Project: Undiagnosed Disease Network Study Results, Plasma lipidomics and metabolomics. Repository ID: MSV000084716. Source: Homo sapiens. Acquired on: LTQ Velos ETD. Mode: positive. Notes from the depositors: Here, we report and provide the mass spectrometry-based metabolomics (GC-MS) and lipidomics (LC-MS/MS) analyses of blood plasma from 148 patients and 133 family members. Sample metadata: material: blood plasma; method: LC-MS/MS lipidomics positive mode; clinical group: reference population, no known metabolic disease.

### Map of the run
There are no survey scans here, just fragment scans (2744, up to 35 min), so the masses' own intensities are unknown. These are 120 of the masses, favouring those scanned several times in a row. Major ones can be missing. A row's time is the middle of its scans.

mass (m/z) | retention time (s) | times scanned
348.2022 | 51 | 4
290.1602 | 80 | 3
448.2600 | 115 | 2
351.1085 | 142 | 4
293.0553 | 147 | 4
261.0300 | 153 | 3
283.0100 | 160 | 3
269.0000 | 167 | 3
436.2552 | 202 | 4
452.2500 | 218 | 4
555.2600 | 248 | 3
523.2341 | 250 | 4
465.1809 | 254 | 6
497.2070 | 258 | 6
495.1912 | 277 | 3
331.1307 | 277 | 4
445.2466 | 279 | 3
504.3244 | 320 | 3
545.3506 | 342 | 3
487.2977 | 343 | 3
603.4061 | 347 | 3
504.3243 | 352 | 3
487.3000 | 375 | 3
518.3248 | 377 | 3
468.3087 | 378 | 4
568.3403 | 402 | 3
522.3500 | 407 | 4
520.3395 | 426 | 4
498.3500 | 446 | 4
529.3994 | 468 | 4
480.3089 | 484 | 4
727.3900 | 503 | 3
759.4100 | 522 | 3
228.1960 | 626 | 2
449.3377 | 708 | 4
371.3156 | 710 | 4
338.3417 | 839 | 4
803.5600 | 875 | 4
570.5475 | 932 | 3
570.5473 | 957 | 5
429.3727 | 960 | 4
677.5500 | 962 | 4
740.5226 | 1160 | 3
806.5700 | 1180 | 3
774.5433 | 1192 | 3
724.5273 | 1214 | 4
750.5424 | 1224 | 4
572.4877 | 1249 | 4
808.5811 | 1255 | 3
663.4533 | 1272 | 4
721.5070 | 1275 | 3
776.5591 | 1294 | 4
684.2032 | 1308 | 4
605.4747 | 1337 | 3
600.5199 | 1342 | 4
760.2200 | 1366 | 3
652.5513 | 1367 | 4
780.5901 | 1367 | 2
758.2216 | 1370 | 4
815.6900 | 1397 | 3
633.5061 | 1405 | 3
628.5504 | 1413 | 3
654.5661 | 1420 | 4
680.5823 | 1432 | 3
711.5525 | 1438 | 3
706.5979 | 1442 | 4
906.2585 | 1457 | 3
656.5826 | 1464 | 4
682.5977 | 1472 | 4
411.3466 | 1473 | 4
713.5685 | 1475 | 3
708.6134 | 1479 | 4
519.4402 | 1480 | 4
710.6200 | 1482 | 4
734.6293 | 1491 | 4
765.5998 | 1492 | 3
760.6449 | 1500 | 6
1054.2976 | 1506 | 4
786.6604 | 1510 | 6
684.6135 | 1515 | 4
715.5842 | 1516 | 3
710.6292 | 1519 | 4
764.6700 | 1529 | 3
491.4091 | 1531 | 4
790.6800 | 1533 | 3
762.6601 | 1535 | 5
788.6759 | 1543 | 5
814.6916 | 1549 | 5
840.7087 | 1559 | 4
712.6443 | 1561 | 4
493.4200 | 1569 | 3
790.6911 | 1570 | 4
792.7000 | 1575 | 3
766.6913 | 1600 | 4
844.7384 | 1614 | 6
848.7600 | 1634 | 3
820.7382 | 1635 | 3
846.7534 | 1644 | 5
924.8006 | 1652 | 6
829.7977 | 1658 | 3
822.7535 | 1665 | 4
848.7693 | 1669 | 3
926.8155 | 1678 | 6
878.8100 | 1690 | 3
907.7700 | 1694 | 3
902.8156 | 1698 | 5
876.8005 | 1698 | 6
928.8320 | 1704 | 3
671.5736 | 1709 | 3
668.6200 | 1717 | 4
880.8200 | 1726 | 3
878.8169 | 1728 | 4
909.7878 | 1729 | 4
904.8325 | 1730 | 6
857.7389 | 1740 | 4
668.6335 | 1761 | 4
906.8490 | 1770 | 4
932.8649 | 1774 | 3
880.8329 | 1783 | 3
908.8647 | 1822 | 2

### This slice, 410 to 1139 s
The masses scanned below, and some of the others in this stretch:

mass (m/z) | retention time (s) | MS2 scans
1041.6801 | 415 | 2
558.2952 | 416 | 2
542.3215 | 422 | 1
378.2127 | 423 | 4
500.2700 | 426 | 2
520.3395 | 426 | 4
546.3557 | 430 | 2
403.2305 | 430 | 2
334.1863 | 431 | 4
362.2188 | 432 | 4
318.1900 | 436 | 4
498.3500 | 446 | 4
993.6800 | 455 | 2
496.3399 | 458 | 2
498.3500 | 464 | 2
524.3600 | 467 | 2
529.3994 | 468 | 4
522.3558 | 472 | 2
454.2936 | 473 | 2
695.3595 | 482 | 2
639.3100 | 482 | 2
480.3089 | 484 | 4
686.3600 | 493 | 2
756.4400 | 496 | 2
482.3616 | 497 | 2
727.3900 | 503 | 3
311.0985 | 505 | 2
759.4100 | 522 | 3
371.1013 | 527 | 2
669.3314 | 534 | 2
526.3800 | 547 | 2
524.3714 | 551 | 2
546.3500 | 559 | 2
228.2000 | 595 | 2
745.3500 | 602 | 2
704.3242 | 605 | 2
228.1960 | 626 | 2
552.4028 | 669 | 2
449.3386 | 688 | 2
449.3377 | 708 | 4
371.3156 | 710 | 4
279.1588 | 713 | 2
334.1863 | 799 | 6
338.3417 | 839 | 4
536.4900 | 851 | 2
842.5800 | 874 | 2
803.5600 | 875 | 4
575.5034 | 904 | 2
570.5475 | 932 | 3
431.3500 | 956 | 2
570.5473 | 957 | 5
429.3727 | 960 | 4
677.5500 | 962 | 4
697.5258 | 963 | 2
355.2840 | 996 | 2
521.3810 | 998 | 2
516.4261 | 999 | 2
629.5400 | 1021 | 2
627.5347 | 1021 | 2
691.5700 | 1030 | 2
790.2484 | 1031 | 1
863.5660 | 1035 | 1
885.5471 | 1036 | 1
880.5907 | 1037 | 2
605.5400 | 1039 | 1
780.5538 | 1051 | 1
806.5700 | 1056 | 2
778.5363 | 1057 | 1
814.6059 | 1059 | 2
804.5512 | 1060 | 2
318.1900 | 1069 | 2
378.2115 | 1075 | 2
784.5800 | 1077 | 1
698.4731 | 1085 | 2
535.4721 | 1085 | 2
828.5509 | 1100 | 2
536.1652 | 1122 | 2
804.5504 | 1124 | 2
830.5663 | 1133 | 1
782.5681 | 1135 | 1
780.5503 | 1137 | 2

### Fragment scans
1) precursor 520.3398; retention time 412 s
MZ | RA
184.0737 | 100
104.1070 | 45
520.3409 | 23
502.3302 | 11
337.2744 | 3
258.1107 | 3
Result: LPC 18:2, C26H50NO7P, [M+H]+; lysophosphatidylcholine by its class-specific fragments.
Peak assignments: 104.1070 C5H14NO+; 184.0737 C5H15NO4P+; 502.3302 C26H49NO6P+; 520.3409 C26H51NO7P+ (precursor)

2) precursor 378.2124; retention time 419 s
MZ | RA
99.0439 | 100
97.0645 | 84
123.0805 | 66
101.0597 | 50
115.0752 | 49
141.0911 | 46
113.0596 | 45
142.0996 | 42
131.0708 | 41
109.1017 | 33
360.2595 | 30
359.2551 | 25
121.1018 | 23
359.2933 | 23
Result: Tentative composition C17H32NO8+. A better scan would help confirm this. Estimated probability 0.74.
Peak assignments: 97.0645 C6H9O+; 99.0439 C5H7O2+; 101.0597 C5H9O2+; 109.1017 C8H13+; 113.0596 C6H9O2+; 115.0752 C6H11O2+; 121.1018 C9H13+; 123.0805 C8H11O+; 131.0708 C6H11O3+; 141.0911 C8H13O2+

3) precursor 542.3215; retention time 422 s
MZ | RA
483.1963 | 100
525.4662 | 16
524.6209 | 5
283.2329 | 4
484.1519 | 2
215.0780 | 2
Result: Elutes with scan 1, and the two masses fit one molecule, C26H50NO7P, as [M+H]+ there and [M+Na]+ here. The ion is then C26H50NNaO7P+.

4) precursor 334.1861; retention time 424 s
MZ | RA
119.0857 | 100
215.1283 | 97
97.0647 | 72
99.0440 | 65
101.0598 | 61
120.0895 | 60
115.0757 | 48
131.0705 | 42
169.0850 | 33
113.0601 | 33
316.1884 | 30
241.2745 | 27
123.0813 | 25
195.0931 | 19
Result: Likely formula C15H24O7 ([M+NH4]+, ion C15H28NO7+). A better scan would help confirm this. Estimated probability 0.75.
Peak assignments: 97.0647 C6H9O+; 99.0440 C5H7O2+; 101.0598 C5H9O2+; 113.0601 C6H9O2+; 115.0757 C6H11O2+; 119.0857 C9H11+; 123.0813 C8H11O+; 131.0705 C6H11O3+; 215.1283 C11H19O4+

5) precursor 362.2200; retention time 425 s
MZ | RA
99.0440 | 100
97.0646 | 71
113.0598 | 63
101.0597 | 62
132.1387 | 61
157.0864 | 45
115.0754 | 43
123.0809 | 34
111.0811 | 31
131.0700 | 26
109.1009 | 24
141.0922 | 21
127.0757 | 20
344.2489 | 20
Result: Small ions: 157.0864 C8H13O3+, 132.1387 C7H18NO+, 127.0757 C7H11O2+, 123.0809 C8H11O+, 115.0754 C6H11O2+, 113.0598 C6H9O2+, 111.0811 C7H11O+, 109.1009 C8H13+, 101.0597 C5H9O2+. No confident formula. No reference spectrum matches.

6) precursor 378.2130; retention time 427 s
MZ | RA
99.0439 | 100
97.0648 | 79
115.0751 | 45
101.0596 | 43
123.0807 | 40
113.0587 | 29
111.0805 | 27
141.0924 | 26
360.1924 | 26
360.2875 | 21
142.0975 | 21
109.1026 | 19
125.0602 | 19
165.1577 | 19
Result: Tentative composition C17H32NO8+. A better scan would help confirm this. Estimated probability 0.62.
Peak assignments: 97.0648 C6H9O+; 99.0439 C5H7O2+; 101.0596 C5H9O2+; 111.0805 C7H11O+; 115.0751 C6H11O2+; 123.0807 C8H11O+; 125.0602 C7H9O2+

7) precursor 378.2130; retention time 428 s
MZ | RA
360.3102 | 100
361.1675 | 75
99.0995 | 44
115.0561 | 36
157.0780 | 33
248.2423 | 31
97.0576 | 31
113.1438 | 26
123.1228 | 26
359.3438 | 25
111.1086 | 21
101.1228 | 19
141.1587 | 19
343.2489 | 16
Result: Tentative composition C17H32NO8+. A better scan would help confirm this.

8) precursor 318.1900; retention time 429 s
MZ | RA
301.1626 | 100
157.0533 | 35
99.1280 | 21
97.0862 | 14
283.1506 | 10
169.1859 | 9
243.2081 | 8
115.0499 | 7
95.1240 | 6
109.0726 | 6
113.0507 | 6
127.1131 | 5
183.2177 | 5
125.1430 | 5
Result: The ion is C15H28NO6+. A better scan would help confirm this.

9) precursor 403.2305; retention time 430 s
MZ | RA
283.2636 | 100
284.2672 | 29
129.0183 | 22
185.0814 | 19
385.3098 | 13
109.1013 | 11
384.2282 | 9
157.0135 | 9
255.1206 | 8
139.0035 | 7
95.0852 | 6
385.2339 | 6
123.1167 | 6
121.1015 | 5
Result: Small ions: 157.0135 C6H5O5+, 123.1167 C9H15+, 121.1015 C9H13+, 109.1013 C8H13+, 95.0852 C7H11+. No confident formula. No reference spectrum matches.

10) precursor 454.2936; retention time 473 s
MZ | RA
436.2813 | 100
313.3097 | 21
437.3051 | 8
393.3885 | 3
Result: Tentative composition C21H45NO7P+. A better scan would help confirm this. Estimated probability 0.70.
Peak assignments: 313.3097 C20H41O2+; 436.2813 C21H43NO6P+

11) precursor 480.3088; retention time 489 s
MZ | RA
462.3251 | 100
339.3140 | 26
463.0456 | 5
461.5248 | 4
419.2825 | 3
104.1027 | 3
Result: Tentative composition C23H47NO7P+. A better scan would help confirm this. Some main peaks are unassigned, so the spectrum may be mixed.

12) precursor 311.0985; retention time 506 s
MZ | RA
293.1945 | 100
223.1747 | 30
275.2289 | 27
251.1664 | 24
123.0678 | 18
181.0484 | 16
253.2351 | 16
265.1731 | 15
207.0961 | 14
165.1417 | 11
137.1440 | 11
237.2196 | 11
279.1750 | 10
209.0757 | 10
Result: Reads as siloxane background ion. A better scan would help confirm this. Estimated probability 0.93.

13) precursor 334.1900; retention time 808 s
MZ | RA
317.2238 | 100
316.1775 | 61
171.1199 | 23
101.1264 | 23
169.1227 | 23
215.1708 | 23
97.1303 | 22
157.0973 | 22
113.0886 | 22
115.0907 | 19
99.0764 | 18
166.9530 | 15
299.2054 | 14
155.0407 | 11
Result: Small ions: 169.1227 C10H17O2+, 157.0973 C7H13N2O2+. No confident formula. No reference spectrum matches.

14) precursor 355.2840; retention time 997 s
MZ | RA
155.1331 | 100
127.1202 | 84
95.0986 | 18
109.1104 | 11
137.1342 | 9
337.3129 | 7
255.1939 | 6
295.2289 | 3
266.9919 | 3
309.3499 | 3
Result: The ion is C21H39O4+. A better scan would help confirm this.

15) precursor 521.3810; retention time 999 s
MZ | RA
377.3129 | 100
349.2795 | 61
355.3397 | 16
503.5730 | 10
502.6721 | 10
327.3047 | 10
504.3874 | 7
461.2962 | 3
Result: The ion is C29H54NaO6+. A better scan would help confirm this.

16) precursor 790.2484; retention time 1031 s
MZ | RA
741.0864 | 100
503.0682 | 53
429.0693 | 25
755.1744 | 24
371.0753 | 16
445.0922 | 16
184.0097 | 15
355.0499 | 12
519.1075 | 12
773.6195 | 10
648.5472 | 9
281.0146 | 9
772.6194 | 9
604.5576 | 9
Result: Reads as siloxane background ion. A better scan would help confirm this. Estimated probability 0.93.

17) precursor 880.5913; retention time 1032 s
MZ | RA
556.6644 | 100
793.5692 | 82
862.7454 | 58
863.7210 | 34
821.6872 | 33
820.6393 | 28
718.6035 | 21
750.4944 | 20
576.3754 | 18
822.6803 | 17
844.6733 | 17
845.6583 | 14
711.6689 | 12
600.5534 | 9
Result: Tentative composition C45H87NO13P+.

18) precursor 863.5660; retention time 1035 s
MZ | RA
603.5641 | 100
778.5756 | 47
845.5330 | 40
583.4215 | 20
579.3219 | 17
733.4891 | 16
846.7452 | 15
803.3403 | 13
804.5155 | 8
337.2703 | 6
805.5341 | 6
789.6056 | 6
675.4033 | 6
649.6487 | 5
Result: Likely formula C45H83O13P ([M+H]+, ion C45H84O13P+). A better scan would help confirm this. Estimated probability 0.71.
Peak assignments: 583.4215 C33H59O8+

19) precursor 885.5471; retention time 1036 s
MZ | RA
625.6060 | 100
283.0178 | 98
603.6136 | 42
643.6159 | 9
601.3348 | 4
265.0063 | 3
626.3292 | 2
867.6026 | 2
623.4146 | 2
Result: Elutes with scan 18, and the two masses fit one molecule, C45H83O13P, as [M+H]+ there and [M+Na]+ here. The ion is then C45H83NaO13P+.

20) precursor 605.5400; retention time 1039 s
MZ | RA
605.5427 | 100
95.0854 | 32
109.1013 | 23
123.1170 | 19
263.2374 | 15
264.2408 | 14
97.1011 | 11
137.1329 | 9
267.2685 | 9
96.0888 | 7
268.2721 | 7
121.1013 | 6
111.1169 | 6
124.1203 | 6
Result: Small ions: 137.1329 C10H17+, 123.1170 C9H15+, 121.1013 C9H13+, 111.1169 C8H15+, 109.1013 C8H13+, 97.1011 C7H13+, 95.0854 C7H11+. Candidate ion formulas, none certain: C41H69N2O+ 0.13. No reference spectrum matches.

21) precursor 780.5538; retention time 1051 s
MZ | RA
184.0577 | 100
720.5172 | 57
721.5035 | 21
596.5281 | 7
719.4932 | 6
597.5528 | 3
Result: Tentative composition C44H79NO8P+. A better scan would help confirm this.

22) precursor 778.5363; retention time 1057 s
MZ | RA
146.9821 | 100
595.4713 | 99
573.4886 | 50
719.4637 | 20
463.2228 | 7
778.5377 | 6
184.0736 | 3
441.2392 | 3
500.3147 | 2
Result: Tentative composition C42H78NNaO8P+. Estimated probability 0.51. Likely class: Glycerophospholipids.
Peak assignments: 146.9821 C2H5NaO4P+; 463.2228 C23H37NaO6P+; 719.4637 C39H69NaO8P+; 778.5377 C42H78NNaO8P+ (precursor)

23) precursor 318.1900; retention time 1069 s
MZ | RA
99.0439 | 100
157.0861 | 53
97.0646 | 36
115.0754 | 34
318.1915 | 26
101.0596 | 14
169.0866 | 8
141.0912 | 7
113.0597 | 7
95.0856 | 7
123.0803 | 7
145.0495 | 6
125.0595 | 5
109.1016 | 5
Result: Likely formula C15H24O6 ([M+NH4]+, ion C15H28NO6+). Estimated probability 0.93.
Peak assignments: 95.0856 C7H11+; 97.0646 C6H9O+; 99.0439 C5H7O2+; 101.0596 C5H9O2+; 109.1016 C8H13+; 113.0597 C6H9O2+; 115.0754 C6H11O2+; 123.0803 C8H11O+; 125.0595 C7H9O2+; 141.0912 C8H13O2+; 145.0495 C6H9O4+; 157.0861 C8H13O3+; 169.0866 C9H13O3+; 318.1915 C15H28NO6+ (precursor)

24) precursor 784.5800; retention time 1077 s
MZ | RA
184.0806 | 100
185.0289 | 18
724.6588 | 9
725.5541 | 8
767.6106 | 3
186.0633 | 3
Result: Tentative composition C44H83NO8P+. A better scan would help confirm this.

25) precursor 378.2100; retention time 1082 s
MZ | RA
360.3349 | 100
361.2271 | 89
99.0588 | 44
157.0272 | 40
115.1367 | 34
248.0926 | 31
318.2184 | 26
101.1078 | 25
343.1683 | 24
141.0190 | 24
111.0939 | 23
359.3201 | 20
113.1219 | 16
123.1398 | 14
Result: Small ions: 141.0190 C6H5O4+, 101.1078 C5H13N2+. No confident formula. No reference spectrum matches.

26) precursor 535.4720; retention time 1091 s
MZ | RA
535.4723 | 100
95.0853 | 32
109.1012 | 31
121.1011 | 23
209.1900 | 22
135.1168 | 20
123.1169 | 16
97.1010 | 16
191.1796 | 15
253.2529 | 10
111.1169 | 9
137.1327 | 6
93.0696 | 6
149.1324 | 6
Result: The ion is C34H63O4+. Estimated probability 0.95. Likely class: Glycerolipids.
Peak assignments: 93.0696 C7H9+; 95.0853 C7H11+; 97.1010 C7H13+; 109.1012 C8H13+; 111.1169 C8H15+; 121.1011 C9H13+; 123.1169 C9H15+; 135.1168 C10H15+; 137.1327 C10H17+; 149.1324 C11H17+; 191.1796 C14H23+; 209.1900 C14H25O+; 253.2529 C17H33O+; 535.4723 C34H63O4+ (precursor)

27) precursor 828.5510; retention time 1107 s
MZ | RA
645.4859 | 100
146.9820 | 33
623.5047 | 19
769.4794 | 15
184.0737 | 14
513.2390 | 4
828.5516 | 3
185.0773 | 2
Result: Likely formula C46H80NO8P ([M+Na]+, ion C46H80NNaO8P+). Estimated probability 0.98. Likely class: Glycerophospholipids.
Peak assignments: 146.9820 C2H5NaO4P+; 769.4794 C43H71NaO8P+; 828.5516 C46H80NNaO8P+ (precursor)

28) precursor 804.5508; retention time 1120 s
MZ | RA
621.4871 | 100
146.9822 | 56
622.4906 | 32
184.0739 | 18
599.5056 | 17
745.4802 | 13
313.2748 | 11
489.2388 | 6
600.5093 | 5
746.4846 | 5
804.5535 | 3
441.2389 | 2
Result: Likely formula C44H80NO8P ([M+Na]+, ion C44H80NNaO8P+). Estimated probability 0.93.
Peak assignments: 146.9822 C2H5NaO4P+; 313.2748 C19H37O3+; 489.2388 C25H39NaO6P+; 599.5056 C39H67O4+; 745.4802 C41H71NaO8P+; 804.5535 C44H80NNaO8P+ (precursor)

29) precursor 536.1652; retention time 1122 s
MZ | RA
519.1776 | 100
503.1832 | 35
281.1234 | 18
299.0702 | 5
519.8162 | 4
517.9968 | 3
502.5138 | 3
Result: Reads as siloxane background ion. A better scan would help confirm this. Estimated probability 0.93.

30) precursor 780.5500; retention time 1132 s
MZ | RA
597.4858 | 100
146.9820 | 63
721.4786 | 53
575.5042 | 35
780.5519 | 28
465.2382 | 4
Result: Likely formula C42H80NO8P ([M+Na]+, ion C42H80NNaO8P+). Estimated probability 0.83. Likely class: Glycerophospholipids.
Peak assignments: 146.9820 C2H5NaO4P+; 721.4786 C39H71NaO8P+; 780.5519 C42H80NNaO8P+ (precursor)

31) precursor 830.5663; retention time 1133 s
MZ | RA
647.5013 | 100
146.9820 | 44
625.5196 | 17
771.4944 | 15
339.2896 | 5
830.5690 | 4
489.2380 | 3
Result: Likely formula C46H82NO8P ([M+Na]+, ion C46H82NNaO8P+). Estimated probability 0.78. Likely class: Glycerophospholipids.
Peak assignments: 146.9820 C2H5NaO4P+; 339.2896 C21H39O3+; 771.4944 C43H73NaO8P+; 830.5690 C46H82NNaO8P+ (precursor)

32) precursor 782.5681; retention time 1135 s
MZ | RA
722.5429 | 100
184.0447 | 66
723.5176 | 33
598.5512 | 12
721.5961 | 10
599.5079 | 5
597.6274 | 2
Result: Tentative composition C44H81NO8P+. A better scan would help confirm this.

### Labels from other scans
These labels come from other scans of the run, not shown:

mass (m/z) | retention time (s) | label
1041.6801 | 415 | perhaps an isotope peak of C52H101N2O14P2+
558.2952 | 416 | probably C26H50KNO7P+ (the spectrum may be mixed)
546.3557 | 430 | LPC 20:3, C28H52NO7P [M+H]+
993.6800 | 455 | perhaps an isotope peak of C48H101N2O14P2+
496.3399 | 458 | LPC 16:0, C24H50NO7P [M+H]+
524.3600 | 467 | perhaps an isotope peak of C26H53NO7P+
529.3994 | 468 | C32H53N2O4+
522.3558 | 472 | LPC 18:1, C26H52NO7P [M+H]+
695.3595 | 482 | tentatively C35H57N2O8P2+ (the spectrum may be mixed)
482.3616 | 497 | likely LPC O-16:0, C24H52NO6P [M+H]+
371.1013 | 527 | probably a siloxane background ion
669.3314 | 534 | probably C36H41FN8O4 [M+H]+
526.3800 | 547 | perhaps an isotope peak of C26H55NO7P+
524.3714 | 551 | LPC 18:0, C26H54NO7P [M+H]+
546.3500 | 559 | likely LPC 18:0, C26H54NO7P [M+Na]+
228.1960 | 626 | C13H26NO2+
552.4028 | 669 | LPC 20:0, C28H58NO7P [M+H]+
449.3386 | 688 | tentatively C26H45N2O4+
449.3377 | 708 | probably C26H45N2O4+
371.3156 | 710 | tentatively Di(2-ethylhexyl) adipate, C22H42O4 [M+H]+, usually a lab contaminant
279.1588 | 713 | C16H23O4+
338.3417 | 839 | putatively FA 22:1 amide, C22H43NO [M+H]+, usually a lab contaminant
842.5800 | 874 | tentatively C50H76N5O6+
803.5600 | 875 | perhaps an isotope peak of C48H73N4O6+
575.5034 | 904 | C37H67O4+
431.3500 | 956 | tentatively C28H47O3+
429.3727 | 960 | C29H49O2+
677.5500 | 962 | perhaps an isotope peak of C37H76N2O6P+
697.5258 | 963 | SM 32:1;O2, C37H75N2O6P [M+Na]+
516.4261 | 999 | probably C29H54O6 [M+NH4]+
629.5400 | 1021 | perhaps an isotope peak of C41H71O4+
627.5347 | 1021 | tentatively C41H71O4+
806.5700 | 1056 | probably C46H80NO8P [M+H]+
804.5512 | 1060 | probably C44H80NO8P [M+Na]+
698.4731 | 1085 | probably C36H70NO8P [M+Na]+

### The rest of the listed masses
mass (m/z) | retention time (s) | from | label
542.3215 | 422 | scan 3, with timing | probably [M+Na]+ of the molecule that gives 520.3395 (LPC 18:2)
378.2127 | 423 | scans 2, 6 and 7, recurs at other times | tentatively C17H32NO8+ (perhaps background, or a peak's tail)
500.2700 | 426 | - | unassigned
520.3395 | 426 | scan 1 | LPC 18:2, C26H50NO7P [M+H]+
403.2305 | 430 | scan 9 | unassigned
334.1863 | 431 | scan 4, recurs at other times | probably C15H24O7 [M+NH4]+ (perhaps background, or a peak's tail)
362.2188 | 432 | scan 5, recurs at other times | unassigned (perhaps background, or a peak's tail)
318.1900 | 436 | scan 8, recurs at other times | probably C15H28NO6+ (perhaps background, or a peak's tail)
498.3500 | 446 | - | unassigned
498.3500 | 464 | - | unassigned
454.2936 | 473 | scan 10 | tentatively C21H45NO7P+
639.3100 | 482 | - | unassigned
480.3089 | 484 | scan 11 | tentatively C23H47NO7P+ (the spectrum may be mixed)
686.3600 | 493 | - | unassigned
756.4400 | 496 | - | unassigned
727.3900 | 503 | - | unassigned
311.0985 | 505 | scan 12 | probably a siloxane background ion
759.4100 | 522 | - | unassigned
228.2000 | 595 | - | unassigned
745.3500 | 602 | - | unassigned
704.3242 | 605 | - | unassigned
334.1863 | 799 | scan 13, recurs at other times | unassigned (perhaps background, or a peak's tail)
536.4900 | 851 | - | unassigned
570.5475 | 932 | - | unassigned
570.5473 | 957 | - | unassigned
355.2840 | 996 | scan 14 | probably C21H39O4+
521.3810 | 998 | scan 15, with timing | probably [M+Na]+ of the molecule that gives 516.4261 (C29H54O6)
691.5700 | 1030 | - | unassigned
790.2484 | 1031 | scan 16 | probably a siloxane background ion
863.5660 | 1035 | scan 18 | probably C45H83O13P [M+H]+
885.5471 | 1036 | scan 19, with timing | probably [M+Na]+ of the molecule that gives 863.5660 (C45H83O13P)
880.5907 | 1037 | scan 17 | tentatively C45H87NO13P+
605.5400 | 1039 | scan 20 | unassigned
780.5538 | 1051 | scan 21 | tentatively C44H79NO8P+
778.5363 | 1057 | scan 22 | tentatively C42H78NNaO8P+
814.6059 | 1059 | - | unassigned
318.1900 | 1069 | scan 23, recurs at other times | probably C15H24O6 [M+NH4]+ (perhaps background, or a peak's tail)
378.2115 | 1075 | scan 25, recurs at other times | unassigned (perhaps background, or a peak's tail)
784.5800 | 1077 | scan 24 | tentatively C44H83NO8P+
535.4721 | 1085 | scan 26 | C34H63O4+
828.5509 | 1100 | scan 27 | probably C46H80NO8P [M+Na]+
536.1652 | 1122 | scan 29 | probably a siloxane background ion
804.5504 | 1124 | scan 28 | probably C44H80NO8P [M+Na]+
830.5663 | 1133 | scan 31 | probably C46H82NO8P [M+Na]+
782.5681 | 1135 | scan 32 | tentatively C44H81NO8P+
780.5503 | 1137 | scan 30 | probably C42H80NO8P [M+Na]+

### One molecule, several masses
- At 426 s, 2 masses probably come from one molecule, LPC 18:2 (C26H50NO7P): 520.3395 [M+H]+ and 542.3215 [M+Na]+.
- At 999 s, 2 masses probably come from one molecule, C29H54O6: 516.4261 [M+NH4]+ and 521.3810 [M+Na]+.
- At 1035 s, 2 masses probably come from one molecule, C45H83O13P: 863.5660 [M+H]+ and 885.5471 [M+Na]+.